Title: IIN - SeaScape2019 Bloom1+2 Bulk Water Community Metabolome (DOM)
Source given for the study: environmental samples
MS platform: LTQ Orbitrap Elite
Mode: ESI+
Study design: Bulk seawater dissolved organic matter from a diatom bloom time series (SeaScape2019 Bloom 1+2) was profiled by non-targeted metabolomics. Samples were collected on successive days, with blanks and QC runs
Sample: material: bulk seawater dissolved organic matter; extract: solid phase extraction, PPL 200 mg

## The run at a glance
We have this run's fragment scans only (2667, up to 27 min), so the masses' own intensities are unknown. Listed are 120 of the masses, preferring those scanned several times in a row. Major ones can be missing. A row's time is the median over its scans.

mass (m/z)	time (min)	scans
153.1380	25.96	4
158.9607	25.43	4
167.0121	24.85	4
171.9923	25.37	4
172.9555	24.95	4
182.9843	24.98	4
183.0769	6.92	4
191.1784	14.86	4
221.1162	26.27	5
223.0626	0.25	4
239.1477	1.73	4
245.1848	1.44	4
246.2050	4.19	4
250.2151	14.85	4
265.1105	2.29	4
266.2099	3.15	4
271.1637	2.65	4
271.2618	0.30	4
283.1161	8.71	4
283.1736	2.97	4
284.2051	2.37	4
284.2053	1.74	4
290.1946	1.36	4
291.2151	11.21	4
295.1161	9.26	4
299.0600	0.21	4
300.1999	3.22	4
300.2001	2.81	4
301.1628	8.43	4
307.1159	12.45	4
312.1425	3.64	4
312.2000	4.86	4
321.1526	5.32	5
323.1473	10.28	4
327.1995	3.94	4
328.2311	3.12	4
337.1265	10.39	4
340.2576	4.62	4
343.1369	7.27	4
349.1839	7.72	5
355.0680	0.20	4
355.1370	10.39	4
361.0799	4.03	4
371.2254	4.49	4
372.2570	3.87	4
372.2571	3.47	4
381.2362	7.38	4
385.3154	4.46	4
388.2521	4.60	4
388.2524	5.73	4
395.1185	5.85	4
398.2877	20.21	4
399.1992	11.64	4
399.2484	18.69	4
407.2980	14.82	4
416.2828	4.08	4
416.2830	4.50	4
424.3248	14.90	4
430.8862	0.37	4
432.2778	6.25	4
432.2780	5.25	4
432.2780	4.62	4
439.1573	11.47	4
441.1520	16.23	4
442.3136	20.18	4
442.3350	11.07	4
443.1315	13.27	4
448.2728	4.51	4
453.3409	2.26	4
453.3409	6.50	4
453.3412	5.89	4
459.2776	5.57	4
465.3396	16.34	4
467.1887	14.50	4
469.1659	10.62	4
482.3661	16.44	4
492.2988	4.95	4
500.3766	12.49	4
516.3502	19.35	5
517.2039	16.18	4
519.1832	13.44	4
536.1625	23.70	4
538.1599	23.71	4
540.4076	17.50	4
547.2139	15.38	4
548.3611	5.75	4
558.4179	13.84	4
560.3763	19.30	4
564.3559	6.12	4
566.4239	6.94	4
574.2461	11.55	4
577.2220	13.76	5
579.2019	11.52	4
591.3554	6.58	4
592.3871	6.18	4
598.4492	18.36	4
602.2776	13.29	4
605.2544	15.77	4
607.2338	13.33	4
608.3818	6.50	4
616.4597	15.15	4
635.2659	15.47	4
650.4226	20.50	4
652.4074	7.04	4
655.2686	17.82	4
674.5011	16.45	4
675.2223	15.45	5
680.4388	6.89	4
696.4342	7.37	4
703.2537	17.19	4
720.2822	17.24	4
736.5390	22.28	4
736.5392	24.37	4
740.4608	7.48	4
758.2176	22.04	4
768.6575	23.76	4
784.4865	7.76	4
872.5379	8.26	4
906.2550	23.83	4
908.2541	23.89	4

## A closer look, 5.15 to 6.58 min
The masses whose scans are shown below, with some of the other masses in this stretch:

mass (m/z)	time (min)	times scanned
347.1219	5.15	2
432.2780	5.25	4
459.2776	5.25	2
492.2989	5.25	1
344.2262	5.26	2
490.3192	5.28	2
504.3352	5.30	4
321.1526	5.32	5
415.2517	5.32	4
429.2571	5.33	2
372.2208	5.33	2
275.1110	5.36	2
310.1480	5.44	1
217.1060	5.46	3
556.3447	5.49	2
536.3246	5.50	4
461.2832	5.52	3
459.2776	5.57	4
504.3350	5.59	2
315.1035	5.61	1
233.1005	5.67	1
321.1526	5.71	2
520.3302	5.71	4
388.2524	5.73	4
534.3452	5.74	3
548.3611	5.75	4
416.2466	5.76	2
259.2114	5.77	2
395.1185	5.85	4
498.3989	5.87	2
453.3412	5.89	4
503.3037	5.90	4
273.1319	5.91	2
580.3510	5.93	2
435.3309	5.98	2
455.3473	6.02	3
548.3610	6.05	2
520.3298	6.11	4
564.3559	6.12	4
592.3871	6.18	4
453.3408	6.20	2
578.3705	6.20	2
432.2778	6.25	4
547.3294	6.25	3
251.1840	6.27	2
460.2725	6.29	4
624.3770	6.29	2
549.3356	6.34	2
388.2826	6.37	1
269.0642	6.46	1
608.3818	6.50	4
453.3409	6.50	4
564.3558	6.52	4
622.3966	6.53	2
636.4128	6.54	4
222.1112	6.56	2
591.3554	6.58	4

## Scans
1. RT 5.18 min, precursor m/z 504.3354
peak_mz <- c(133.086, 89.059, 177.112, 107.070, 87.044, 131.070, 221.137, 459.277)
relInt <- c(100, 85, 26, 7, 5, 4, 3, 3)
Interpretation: [M+NH4]+ of C22H46O11; best candidate, uncertain: CCOCCOCCOCCOCCOCCOCCOCCOCCOCCOCCO. Estimated probability 0.64. Likely class: Organooxygen compounds.
Candidates for C22H46O11 [M+NH4]+, with the chance of each: 0.64 CCOCCOCCOCCOCCOCCOCCOCCOCCOCCOCCO; 0.03 OCCOCCOCCOCCOCCCCOCCOCCOCCOCCOCCO; 0.33 other

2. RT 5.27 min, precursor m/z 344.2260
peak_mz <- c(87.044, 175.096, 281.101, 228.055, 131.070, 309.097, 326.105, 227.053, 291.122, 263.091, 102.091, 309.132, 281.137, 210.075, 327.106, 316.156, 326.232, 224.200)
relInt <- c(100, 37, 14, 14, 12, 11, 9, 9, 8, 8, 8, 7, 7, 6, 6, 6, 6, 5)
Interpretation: Fragments with one fitting formula: 131.070 C6H11O3+, 102.091 C5H12NO+, 87.044 C4H7O2+. Formula: undetermined. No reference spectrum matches.

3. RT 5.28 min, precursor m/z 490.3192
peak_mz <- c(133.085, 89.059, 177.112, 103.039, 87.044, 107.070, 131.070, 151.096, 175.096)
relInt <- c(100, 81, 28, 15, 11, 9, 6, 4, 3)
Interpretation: [M+NH4]+ of C21H44O11; best candidate, uncertain: COCCOCCOCCOCCOCCOCCOCCOCCOCCOCCO. Estimated probability 0.52.
Candidates for C21H44O11 [M+NH4]+, with the chance of each: 0.52 COCCOCCOCCOCCOCCOCCOCCOCCOCCOCCO; 0.48 other

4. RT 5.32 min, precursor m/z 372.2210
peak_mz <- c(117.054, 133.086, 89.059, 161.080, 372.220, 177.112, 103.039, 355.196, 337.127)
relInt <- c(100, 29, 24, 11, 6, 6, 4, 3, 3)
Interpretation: [M+NH4]+ of C15H30O9, probably COC(=O)COCCOCCOCCOCCOCCOCCO. Estimated probability 0.73. Likely class: Carboxylic acids and derivatives.
Candidates for C15H30O9 [M+NH4]+, with the chance of each: 0.73 COC(=O)COCCOCCOCCOCCOCCOCCO; 0.05 O=C(O)CCOCCOCCOCCOCCOCCOCCO; 0.22 other

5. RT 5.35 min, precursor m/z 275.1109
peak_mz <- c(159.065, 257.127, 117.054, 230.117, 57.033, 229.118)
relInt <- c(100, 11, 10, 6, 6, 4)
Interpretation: Ion formula probably C12H19O7+. Estimated probability 0.57.
Candidates for C12H18O7 [M+H]+, with the chance of each: 0.09 2,3-diacetyloxypropyl 4-oxopentanoate, CC(=O)CCC(=O)OCC(COC(C)=O)OC(C)=O; 0.08 CC(=O)CCC(=O)OC(COC(C)=O)COC(C)=O (in silico); 0.83 other

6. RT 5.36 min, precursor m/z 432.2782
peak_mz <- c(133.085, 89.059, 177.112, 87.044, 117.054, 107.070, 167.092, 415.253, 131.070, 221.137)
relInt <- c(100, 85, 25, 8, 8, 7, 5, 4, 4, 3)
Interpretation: [M+NH4]+ of C18H38O10, probably Nonaethylene glycol, OCCOCCOCCOCCOCCOCCOCCOCCOCCO. Estimated probability 0.87. Likely class: Organooxygen compounds.
Candidates for C18H38O10 [M+NH4]+, with the chance of each: 0.87 Nonaethylene glycol, OCCOCCOCCOCCOCCOCCOCCOCCOCCO; 0.13 other

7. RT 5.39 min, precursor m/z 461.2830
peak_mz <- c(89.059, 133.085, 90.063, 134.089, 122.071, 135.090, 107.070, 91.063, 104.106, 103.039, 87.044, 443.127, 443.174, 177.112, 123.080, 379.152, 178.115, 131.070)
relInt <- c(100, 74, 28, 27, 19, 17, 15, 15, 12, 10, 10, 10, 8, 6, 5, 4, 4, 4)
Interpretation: Fragments with one fitting formula: 133.085 C6H13O3+, 122.071 C6H8N3+, 107.070 C4H11O3+, 103.039 C4H7O3+, 89.059 C4H9O2+. Formula candidates: C22H41N2O8+ 0.14. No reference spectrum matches.

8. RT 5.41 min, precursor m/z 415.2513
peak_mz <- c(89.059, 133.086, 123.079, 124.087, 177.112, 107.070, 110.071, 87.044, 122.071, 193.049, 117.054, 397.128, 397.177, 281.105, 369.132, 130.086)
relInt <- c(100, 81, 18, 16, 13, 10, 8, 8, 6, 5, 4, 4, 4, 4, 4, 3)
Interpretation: Comes out with scan 6, and together they fit one molecule, C18H38O10, as [M+NH4]+ there and [M+H]+ here. [M+H]+ of C18H38O10, probably Nonaethylene glycol, OCCOCCOCCOCCOCCOCCOCCOCCOCCO. Estimated probability 0.88.
Candidates for C18H38O10 [M+H]+, with the chance of each: 0.88 Nonaethylene glycol, OCCOCCOCCOCCOCCOCCOCCOCCOCCO; 0.12 other

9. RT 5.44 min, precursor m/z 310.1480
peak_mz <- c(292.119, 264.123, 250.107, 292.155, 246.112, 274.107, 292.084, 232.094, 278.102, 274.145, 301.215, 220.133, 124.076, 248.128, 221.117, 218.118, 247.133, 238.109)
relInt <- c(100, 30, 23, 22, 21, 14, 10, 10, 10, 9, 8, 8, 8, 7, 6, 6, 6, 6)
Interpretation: Ion formula C12H24NO8+; adduct and structure open. A better scan would help confirm this.

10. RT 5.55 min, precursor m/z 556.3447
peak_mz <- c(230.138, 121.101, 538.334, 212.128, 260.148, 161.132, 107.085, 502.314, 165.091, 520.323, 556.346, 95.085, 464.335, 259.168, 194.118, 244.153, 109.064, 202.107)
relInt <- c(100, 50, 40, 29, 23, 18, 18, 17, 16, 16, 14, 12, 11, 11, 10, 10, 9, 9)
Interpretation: Losses from the precursor: 3 H2O to 502.314. C29H50NO9+; most likely C29H49NO9 as [M+H]+. No structure assigned. Estimated probability 0.80.

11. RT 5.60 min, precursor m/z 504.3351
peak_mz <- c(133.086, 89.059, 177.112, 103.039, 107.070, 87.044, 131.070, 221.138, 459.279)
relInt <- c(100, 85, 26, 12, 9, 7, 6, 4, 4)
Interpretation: [M+NH4]+ of C22H46O11; best candidate, uncertain: CCOCCOCCOCCOCCOCCOCCOCCOCCOCCOCCO. Estimated probability 0.63. Likely class: Organooxygen compounds.
Candidates for C22H46O11 [M+NH4]+, with the chance of each: 0.63 CCOCCOCCOCCOCCOCCOCCOCCOCCOCCOCCO; 0.03 OCCOCCOCCOCCOCCCCOCCOCCOCCOCCOCCO; 0.34 other

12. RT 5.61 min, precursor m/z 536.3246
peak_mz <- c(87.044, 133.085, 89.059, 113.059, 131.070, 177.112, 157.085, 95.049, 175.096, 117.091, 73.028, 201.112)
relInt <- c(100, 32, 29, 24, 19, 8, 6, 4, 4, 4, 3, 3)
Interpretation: C22H50NO13+; most likely C22H46O13 as [M+NH4]+. No structure assigned. Estimated probability 0.84. Likely class: Organooxygen compounds.

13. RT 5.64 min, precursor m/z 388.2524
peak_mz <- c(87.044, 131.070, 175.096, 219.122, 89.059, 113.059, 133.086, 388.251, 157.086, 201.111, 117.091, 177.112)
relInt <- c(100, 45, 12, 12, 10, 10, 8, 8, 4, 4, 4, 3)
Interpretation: [M+NH4]+ of C16H34O9; best candidate, uncertain: Octaethylene glycol, OCCOCCOCCOCCOCCOCCOCCOCCO. Estimated probability 0.66. Likely class: Organooxygen compounds.
Candidates for C16H34O9 [M+NH4]+, with the chance of each: 0.66 Octaethylene glycol, OCCOCCOCCOCCOCCOCCOCCOCCO; 0.34 other

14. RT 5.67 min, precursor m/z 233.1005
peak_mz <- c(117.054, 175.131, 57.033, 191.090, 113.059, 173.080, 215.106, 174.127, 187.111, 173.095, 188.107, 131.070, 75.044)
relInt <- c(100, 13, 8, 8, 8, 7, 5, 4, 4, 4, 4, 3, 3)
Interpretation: Ion formula C10H17O6+; adduct and structure open. A better scan would help confirm this. Estimated probability 0.98.

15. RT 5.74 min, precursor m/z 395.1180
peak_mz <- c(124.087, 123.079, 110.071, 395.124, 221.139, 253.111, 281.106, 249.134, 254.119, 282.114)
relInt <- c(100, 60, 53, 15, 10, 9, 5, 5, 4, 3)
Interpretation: Fragments with one fitting formula: 124.087 C6H10N3+, 110.071 C5H8N3+. Formula candidates: C16H19N4O8+ 0.19. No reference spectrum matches.

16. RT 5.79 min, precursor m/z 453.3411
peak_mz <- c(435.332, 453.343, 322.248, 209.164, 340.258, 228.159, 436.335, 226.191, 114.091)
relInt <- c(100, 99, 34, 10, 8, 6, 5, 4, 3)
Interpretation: Losses from the precursor: H2O to 435.332. [M+H]+ of C24H44N4O4; best candidate, uncertain: O=C1CCCCCNC(=O)CCCCCNC(=O)CCCCCNC(=O)CCCCCN1. Estimated probability 0.65.
Candidates for C24H44N4O4 [M+H]+, with the chance of each: 0.65 O=C1CCCCCNC(=O)CCCCCNC(=O)CCCCCNC(=O)CCCCCN1; 0.35 other

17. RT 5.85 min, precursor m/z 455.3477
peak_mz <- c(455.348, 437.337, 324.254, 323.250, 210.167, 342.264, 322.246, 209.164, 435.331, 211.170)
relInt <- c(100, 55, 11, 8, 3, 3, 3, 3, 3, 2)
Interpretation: Losses from the precursor: H2O to 437.337. Ion formula probably C24H45N4O4+. What was isolated is the M+2 isotope of that ion.

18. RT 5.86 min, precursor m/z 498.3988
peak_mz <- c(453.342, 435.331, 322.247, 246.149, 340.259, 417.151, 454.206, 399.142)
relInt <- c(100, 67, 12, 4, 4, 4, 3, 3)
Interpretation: Losses from the precursor: C2H7N to 453.342. Formula: undetermined. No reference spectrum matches.

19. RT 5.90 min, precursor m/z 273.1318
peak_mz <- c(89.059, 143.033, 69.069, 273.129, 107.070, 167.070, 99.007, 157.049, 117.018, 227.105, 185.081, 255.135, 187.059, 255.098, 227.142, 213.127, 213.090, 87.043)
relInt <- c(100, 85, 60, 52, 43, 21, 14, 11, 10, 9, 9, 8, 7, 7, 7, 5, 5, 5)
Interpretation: Ion formula probably C13H21O6+. Estimated probability 0.53.

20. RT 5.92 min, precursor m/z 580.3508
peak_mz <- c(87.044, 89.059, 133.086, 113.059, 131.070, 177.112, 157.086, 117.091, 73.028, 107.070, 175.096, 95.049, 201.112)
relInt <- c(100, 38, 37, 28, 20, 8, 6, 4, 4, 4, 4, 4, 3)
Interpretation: Ion formula probably C24H54NO14+. Estimated probability 0.66. Likely class: Organooxygen compounds.
Candidates for C24H50O14 [M+NH4]+, with the chance of each: 0.20 OCCOCCOCCOCCOCCOCCOCCOCCOCCOCCOCCOCCOO; 0.04 OCCOCCOCCOCCOCCOCCOOCCOCCOCCOCCOCCOCCO; 0.76 other

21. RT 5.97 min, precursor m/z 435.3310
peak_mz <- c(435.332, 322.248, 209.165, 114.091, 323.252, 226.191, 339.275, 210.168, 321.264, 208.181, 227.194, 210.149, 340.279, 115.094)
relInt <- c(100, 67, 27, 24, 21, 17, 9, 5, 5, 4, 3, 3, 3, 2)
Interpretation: Comes out with scan 16, and together they fit one molecule, C24H44N4O4, as [M+H]+ there and [M+H-H2O]+ here. So this ion is probably C24H43N4O3+.

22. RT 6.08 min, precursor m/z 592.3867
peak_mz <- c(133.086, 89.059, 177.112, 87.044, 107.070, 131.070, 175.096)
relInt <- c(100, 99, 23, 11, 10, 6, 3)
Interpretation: C26H58NO13+; most likely C26H54O13 as [M+NH4]+. No structure assigned. Estimated probability 0.77. Likely class: Organooxygen compounds.
Candidates for C26H54O13 [M+NH4]+, with the chance of each: 0.43 CCOCCOCCOCCOCCOCCOCCOCCOCCOCCOCCOCCOCCO; 0.05 OCCOCCOCCOCCOCCOCCCCOCCOCCOCCOCCOCCOCCO; 0.52 other

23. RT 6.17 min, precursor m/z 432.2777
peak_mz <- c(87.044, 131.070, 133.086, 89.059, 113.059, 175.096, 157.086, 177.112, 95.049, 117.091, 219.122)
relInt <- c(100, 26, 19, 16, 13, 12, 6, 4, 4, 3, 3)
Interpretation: [M+NH4]+ of C18H38O10, probably Nonaethylene glycol, OCCOCCOCCOCCOCCOCCOCCOCCOCCO. Estimated probability 0.79. Likely class: Organooxygen compounds.
Candidates for C18H38O10 [M+NH4]+, with the chance of each: 0.79 Nonaethylene glycol, OCCOCCOCCOCCOCCOCCOCCOCCOCCO; 0.21 other

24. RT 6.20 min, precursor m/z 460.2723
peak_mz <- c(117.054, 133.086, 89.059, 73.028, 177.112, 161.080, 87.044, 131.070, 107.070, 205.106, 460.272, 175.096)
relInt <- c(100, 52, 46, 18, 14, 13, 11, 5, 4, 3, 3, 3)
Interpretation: [M+NH4]+ of C19H38O11, probably COC(=O)COCCOCCOCCOCCOCCOCCOCCOCCO. Estimated probability 0.73. Likely class: Carboxylic acids and derivatives.
Candidates for C19H38O11 [M+NH4]+, with the chance of each: 0.73 COC(=O)COCCOCCOCCOCCOCCOCCOCCOCCO; 0.05 O=C(O)CCOCCOCCOCCOCCOCCOCCOCCOCCO; 0.22 other

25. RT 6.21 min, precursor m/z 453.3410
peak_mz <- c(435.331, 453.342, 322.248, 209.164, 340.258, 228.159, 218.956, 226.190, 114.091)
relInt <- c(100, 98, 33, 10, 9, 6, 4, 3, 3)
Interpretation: Losses from the precursor: H2O to 435.331. [M+H]+ of C24H44N4O4; best candidate, uncertain: O=C1CCCCCNC(=O)CCCCCNC(=O)CCCCCNC(=O)CCCCCN1. Estimated probability 0.64.
Candidates for C24H44N4O4 [M+H]+, with the chance of each: 0.64 O=C1CCCCCNC(=O)CCCCCNC(=O)CCCCCNC(=O)CCCCCN1; 0.36 other

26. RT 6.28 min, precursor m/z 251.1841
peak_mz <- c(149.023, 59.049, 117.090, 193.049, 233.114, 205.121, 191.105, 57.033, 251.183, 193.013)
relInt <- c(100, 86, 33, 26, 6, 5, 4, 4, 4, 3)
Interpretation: C12H27O5+; most likely C12H26O5 as [M+H]+. No structure assigned.

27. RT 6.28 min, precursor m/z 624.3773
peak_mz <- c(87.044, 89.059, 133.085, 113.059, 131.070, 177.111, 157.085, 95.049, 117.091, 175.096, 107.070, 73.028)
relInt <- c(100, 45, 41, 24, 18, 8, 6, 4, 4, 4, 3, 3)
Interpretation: Fragments with one fitting formula: 133.085 C6H13O3+, 131.070 C6H11O3+, 113.059 C6H9O2+, 89.059 C4H9O2+, 87.044 C4H7O2+. Formula: undetermined. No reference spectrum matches.

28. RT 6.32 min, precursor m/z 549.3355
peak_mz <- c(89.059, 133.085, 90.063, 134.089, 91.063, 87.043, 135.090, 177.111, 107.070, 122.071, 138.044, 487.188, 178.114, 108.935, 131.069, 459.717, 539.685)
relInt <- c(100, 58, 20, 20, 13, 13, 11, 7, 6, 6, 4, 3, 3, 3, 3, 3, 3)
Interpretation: [M+H]+ of C24H50O13; best candidate, uncertain: dodecaethylene glycol, OCCOCCOCCOCCOCCOCCOCCOCCOCCOCCOCCOCCO. What was isolated is the M+2 isotope of that ion. Estimated probability 0.56.

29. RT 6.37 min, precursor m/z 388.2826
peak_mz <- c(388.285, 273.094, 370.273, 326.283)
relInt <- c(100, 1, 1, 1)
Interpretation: Losses from the precursor: H2O to 370.273. Ion formula probably C24H38NO3+. Estimated probability 0.56.

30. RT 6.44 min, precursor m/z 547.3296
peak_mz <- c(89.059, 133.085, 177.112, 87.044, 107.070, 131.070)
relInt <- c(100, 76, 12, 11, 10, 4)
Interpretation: [M+H]+ of C24H50O13, probably dodecaethylene glycol, OCCOCCOCCOCCOCCOCCOCCOCCOCCOCCOCCOCCO. Estimated probability 0.84. Likely class: Organooxygen compounds.
Candidates for C24H50O13 [M+H]+, with the chance of each: 0.84 dodecaethylene glycol, OCCOCCOCCOCCOCCOCCOCCOCCOCCOCCOCCOCCO; 0.16 other

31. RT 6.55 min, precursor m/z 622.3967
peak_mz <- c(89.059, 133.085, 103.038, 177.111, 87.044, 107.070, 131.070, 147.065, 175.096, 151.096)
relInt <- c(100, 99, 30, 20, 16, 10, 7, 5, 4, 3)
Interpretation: C27H60NO14+; most likely C27H56O14 as [M+NH4]+. No structure assigned. Estimated probability 0.84. Likely class: Organooxygen compounds.
Candidates for C27H56O14 [M+NH4]+, with the chance of each: 0.24 COCCOCCOCCOCCOCCOCCOCCOCCOCCOCCOCCOCCOCCO; 0.04 OCCOCCOCCOCCOCCOCCOCCCOCCOCCOCCOCCOCCOCCO (in silico); 0.03 CC(COCCOCCOCCOCCOCCOCCO)OCCOCCOCCOCCOCCOCCO (in silico); 0.03 CC(O)COCCOCCOCCOCCOCCOCCOCCOCCOCCOCCOCCOCCO (in silico); 0.66 other

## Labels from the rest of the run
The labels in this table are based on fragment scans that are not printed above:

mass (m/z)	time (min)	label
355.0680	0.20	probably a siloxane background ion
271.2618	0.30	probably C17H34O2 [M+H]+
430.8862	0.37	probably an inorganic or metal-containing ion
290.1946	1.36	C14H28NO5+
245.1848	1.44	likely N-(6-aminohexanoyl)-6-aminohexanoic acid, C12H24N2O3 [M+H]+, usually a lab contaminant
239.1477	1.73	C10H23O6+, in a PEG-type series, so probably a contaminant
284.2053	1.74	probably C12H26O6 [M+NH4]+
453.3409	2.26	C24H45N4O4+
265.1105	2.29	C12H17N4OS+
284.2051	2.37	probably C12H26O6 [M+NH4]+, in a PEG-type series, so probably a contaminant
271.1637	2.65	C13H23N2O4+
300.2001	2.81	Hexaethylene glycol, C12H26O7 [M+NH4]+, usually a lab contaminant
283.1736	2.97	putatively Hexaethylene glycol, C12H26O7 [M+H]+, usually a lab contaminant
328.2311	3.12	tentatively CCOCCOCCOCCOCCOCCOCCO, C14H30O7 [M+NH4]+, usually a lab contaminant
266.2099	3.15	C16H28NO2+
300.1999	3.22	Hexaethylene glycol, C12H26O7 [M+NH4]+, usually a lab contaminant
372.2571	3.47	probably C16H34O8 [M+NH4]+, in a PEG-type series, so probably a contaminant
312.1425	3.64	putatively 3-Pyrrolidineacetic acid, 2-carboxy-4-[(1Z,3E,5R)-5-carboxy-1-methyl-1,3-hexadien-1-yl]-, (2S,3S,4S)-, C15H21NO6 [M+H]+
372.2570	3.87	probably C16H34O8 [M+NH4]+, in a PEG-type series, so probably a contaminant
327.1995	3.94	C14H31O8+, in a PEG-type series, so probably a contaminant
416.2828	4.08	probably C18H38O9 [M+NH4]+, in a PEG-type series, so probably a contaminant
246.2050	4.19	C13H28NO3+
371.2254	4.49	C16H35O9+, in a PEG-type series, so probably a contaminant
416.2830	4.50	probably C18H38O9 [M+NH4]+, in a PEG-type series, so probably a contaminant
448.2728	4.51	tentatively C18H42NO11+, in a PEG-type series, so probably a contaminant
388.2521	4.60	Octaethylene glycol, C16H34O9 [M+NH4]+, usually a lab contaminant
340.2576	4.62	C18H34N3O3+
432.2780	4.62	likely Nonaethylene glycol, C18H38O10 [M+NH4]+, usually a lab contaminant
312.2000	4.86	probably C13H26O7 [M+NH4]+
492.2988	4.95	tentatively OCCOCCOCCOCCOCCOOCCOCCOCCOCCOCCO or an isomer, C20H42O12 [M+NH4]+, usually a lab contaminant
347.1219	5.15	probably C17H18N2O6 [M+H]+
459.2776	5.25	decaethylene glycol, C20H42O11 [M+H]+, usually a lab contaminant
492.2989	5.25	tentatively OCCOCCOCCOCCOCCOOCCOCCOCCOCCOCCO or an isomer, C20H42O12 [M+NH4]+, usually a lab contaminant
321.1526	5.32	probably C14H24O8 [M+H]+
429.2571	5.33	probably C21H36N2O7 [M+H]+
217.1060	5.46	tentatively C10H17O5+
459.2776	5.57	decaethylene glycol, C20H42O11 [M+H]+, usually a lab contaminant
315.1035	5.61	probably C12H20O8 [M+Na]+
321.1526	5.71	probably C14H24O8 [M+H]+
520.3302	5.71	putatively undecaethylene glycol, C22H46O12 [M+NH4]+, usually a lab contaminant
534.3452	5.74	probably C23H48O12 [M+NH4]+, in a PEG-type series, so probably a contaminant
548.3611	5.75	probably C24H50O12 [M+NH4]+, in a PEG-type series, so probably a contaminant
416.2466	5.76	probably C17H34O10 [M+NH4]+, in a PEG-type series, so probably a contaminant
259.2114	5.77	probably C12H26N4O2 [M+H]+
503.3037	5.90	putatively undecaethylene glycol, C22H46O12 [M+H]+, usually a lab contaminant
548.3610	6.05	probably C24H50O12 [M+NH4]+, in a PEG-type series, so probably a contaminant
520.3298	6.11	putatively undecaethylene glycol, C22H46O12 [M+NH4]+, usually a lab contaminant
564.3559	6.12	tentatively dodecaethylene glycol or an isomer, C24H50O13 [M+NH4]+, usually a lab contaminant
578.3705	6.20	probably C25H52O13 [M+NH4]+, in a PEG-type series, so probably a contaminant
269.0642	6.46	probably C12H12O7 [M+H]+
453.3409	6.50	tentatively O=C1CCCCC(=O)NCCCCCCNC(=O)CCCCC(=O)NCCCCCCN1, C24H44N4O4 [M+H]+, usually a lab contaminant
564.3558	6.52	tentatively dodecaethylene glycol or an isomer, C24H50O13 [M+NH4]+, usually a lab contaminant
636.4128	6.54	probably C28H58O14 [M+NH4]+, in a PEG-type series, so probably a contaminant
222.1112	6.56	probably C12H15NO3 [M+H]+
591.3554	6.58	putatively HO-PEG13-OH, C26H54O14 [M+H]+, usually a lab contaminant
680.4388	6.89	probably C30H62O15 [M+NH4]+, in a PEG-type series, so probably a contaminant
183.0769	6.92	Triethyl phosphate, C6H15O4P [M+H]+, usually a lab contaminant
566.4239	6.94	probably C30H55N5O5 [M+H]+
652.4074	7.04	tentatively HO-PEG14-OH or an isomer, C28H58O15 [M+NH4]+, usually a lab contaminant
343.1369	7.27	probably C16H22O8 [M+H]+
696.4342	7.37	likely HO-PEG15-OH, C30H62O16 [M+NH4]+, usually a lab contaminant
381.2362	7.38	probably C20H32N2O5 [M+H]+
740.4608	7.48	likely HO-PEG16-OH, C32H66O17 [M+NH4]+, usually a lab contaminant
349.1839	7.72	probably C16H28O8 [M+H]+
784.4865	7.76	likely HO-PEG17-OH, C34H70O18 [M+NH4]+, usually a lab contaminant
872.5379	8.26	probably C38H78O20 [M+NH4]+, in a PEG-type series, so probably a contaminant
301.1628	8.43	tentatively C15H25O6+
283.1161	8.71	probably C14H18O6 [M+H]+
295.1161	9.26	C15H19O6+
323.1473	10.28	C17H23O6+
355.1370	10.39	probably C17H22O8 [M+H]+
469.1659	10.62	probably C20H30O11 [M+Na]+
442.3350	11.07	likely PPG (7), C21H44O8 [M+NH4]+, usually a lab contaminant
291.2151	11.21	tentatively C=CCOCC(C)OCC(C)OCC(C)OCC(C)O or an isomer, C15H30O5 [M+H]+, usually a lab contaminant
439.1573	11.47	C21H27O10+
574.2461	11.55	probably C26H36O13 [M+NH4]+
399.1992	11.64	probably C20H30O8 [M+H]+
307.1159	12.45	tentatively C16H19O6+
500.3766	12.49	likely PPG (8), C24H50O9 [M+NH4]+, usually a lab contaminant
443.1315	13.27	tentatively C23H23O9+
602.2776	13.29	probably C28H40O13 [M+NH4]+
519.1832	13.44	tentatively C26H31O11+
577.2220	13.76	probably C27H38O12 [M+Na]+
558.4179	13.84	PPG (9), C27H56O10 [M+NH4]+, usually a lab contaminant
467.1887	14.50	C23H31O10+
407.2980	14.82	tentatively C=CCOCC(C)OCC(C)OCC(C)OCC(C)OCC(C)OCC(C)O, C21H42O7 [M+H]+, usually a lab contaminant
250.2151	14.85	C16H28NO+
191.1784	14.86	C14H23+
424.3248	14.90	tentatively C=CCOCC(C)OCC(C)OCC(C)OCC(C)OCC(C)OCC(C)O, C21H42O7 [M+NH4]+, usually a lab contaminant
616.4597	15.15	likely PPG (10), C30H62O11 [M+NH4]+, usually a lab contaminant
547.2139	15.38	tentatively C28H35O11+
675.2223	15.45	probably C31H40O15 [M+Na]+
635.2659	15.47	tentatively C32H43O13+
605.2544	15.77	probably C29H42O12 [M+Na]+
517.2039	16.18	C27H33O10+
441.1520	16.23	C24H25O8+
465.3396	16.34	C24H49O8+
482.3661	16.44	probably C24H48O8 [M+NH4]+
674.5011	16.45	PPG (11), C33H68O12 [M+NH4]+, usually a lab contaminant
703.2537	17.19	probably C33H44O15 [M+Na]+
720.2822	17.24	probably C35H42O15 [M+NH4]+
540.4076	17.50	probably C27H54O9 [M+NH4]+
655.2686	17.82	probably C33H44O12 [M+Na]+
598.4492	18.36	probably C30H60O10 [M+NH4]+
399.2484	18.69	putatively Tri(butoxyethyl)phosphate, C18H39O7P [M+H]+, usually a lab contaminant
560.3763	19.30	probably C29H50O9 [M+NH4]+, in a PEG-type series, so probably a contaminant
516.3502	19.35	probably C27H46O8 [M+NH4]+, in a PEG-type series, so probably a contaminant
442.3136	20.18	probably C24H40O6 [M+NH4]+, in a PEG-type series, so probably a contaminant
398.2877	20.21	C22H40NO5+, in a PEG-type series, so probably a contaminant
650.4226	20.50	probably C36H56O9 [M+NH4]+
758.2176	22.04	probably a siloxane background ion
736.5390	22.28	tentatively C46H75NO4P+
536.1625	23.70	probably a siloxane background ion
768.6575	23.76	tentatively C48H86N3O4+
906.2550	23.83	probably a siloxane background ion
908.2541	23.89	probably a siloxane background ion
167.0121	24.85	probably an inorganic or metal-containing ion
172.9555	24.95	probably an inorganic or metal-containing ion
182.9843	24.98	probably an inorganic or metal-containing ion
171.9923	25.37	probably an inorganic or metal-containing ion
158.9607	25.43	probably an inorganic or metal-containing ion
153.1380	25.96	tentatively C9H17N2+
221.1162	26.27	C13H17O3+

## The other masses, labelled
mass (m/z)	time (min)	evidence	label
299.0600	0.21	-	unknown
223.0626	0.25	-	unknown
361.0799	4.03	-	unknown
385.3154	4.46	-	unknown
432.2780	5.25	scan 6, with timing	probably [M+NH4]+ of the molecule that gives 415.2517 (likely Nonaethylene glycol), usually a lab contaminant
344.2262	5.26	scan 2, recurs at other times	unknown (perhaps background, or a peak's tail)
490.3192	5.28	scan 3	tentatively COCCOCCOCCOCCOCCOCCOCCOCCOCCOCCO, C21H44O11 [M+NH4]+, usually a lab contaminant
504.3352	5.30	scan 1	tentatively CCOCCOCCOCCOCCOCCOCCOCCOCCOCCOCCO, C22H46O11 [M+NH4]+, usually a lab contaminant
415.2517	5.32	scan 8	likely Nonaethylene glycol, C18H38O10 [M+H]+, usually a lab contaminant
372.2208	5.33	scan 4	likely COC(=O)COCCOCCOCCOCCOCCOCCO, C15H30O9 [M+NH4]+, usually a lab contaminant
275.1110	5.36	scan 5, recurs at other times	tentatively C12H19O7+ (perhaps background, or a peak's tail)
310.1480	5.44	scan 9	probably C12H24NO8+
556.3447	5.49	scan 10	probably C29H49NO9 [M+H]+
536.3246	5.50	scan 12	probably C22H46O13 [M+NH4]+, in a PEG-type series, so probably a contaminant
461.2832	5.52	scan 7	unknown
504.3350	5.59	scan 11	tentatively CCOCCOCCOCCOCCOCCOCCOCCOCCOCCOCCO, C22H46O11 [M+NH4]+, usually a lab contaminant
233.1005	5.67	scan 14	probably C10H17O6+
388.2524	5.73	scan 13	tentatively Octaethylene glycol, C16H34O9 [M+NH4]+, usually a lab contaminant
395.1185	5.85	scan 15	unknown
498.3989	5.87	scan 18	unknown
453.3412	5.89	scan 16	tentatively O=C1CCCCCNC(=O)CCCCCNC(=O)CCCCCNC(=O)CCCCCN1, C24H44N4O4 [M+H]+, usually a lab contaminant
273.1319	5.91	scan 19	tentatively C13H21O6+
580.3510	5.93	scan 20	tentatively C24H54NO14+, in a PEG-type series, so probably a contaminant
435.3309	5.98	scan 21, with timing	probably [M+H-H2O]+ of the molecule that gives 453.3412 (tentatively O=C1CCCCCNC(=O)CCCCCNC(=O)CCCCCNC(=O)CCCCCN1), usually a lab contaminant
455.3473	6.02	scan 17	perhaps an isotope peak of C24H45N4O4+
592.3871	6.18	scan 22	probably C26H54O13 [M+NH4]+, in a PEG-type series, so probably a contaminant
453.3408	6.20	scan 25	tentatively O=C1CCCCCNC(=O)CCCCCNC(=O)CCCCCNC(=O)CCCCCN1, C24H44N4O4 [M+H]+, usually a lab contaminant
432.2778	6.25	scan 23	likely Nonaethylene glycol, C18H38O10 [M+NH4]+, usually a lab contaminant
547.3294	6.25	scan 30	likely dodecaethylene glycol, C24H50O13 [M+H]+, usually a lab contaminant
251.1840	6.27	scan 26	probably C12H26O5 [M+H]+
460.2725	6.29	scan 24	likely COC(=O)COCCOCCOCCOCCOCCOCCOCCOCCO, C19H38O11 [M+NH4]+, usually a lab contaminant
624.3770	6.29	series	probably an ethoxylated polymer, in a series 44.026 Da apart in neutral mass
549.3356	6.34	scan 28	perhaps an isotope peak of C24H51O13+
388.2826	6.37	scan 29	tentatively C24H38NO3+
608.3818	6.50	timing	probably [M+NH4]+ of the molecule that gives 591.3554 (putatively HO-PEG13-OH), usually a lab contaminant
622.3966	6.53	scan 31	probably C27H56O14 [M+NH4]+, in a PEG-type series, so probably a contaminant
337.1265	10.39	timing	probably [M+H-H2O]+ of the molecule that gives 355.1370 (C17H22O8)
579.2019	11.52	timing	probably [M+Na]+ of the molecule that gives 574.2461 (C26H36O13)
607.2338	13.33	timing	probably [M+Na]+ of the molecule that gives 602.2776 (C28H40O13)
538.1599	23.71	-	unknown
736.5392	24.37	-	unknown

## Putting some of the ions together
- At 5.32 min, 2 masses probably come from one molecule, likely Nonaethylene glycol (C18H38O10), usually a lab contaminant: 415.2517 [M+H]+ and 432.2780 [M+NH4]+.
- At 5.89 min, 2 masses probably come from one molecule, tentatively O=C1CCCCCNC(=O)CCCCCNC(=O)CCCCCNC(=O)CCCCCN1 (C24H44N4O4), usually a lab contaminant: 453.3412 [M+H]+ and 435.3309 [M+H-H2O]+.
- At 6.58 min, 2 masses probably come from one molecule, putatively HO-PEG13-OH (C26H54O14), usually a lab contaminant: 591.3554 [M+H]+ and 608.3818 [M+NH4]+.
- At 10.39 min, 2 masses probably come from one molecule, C17H22O8: 355.1370 [M+H]+ and 337.1265 [M+H-H2O]+.
- At 11.55 min, 2 masses probably come from one molecule, C26H36O13: 574.2461 [M+NH4]+ and 579.2019 [M+Na]+.
- At 13.29 min, 2 masses probably come from one molecule, C28H40O13: 602.2776 [M+NH4]+ and 607.2338 [M+Na]+.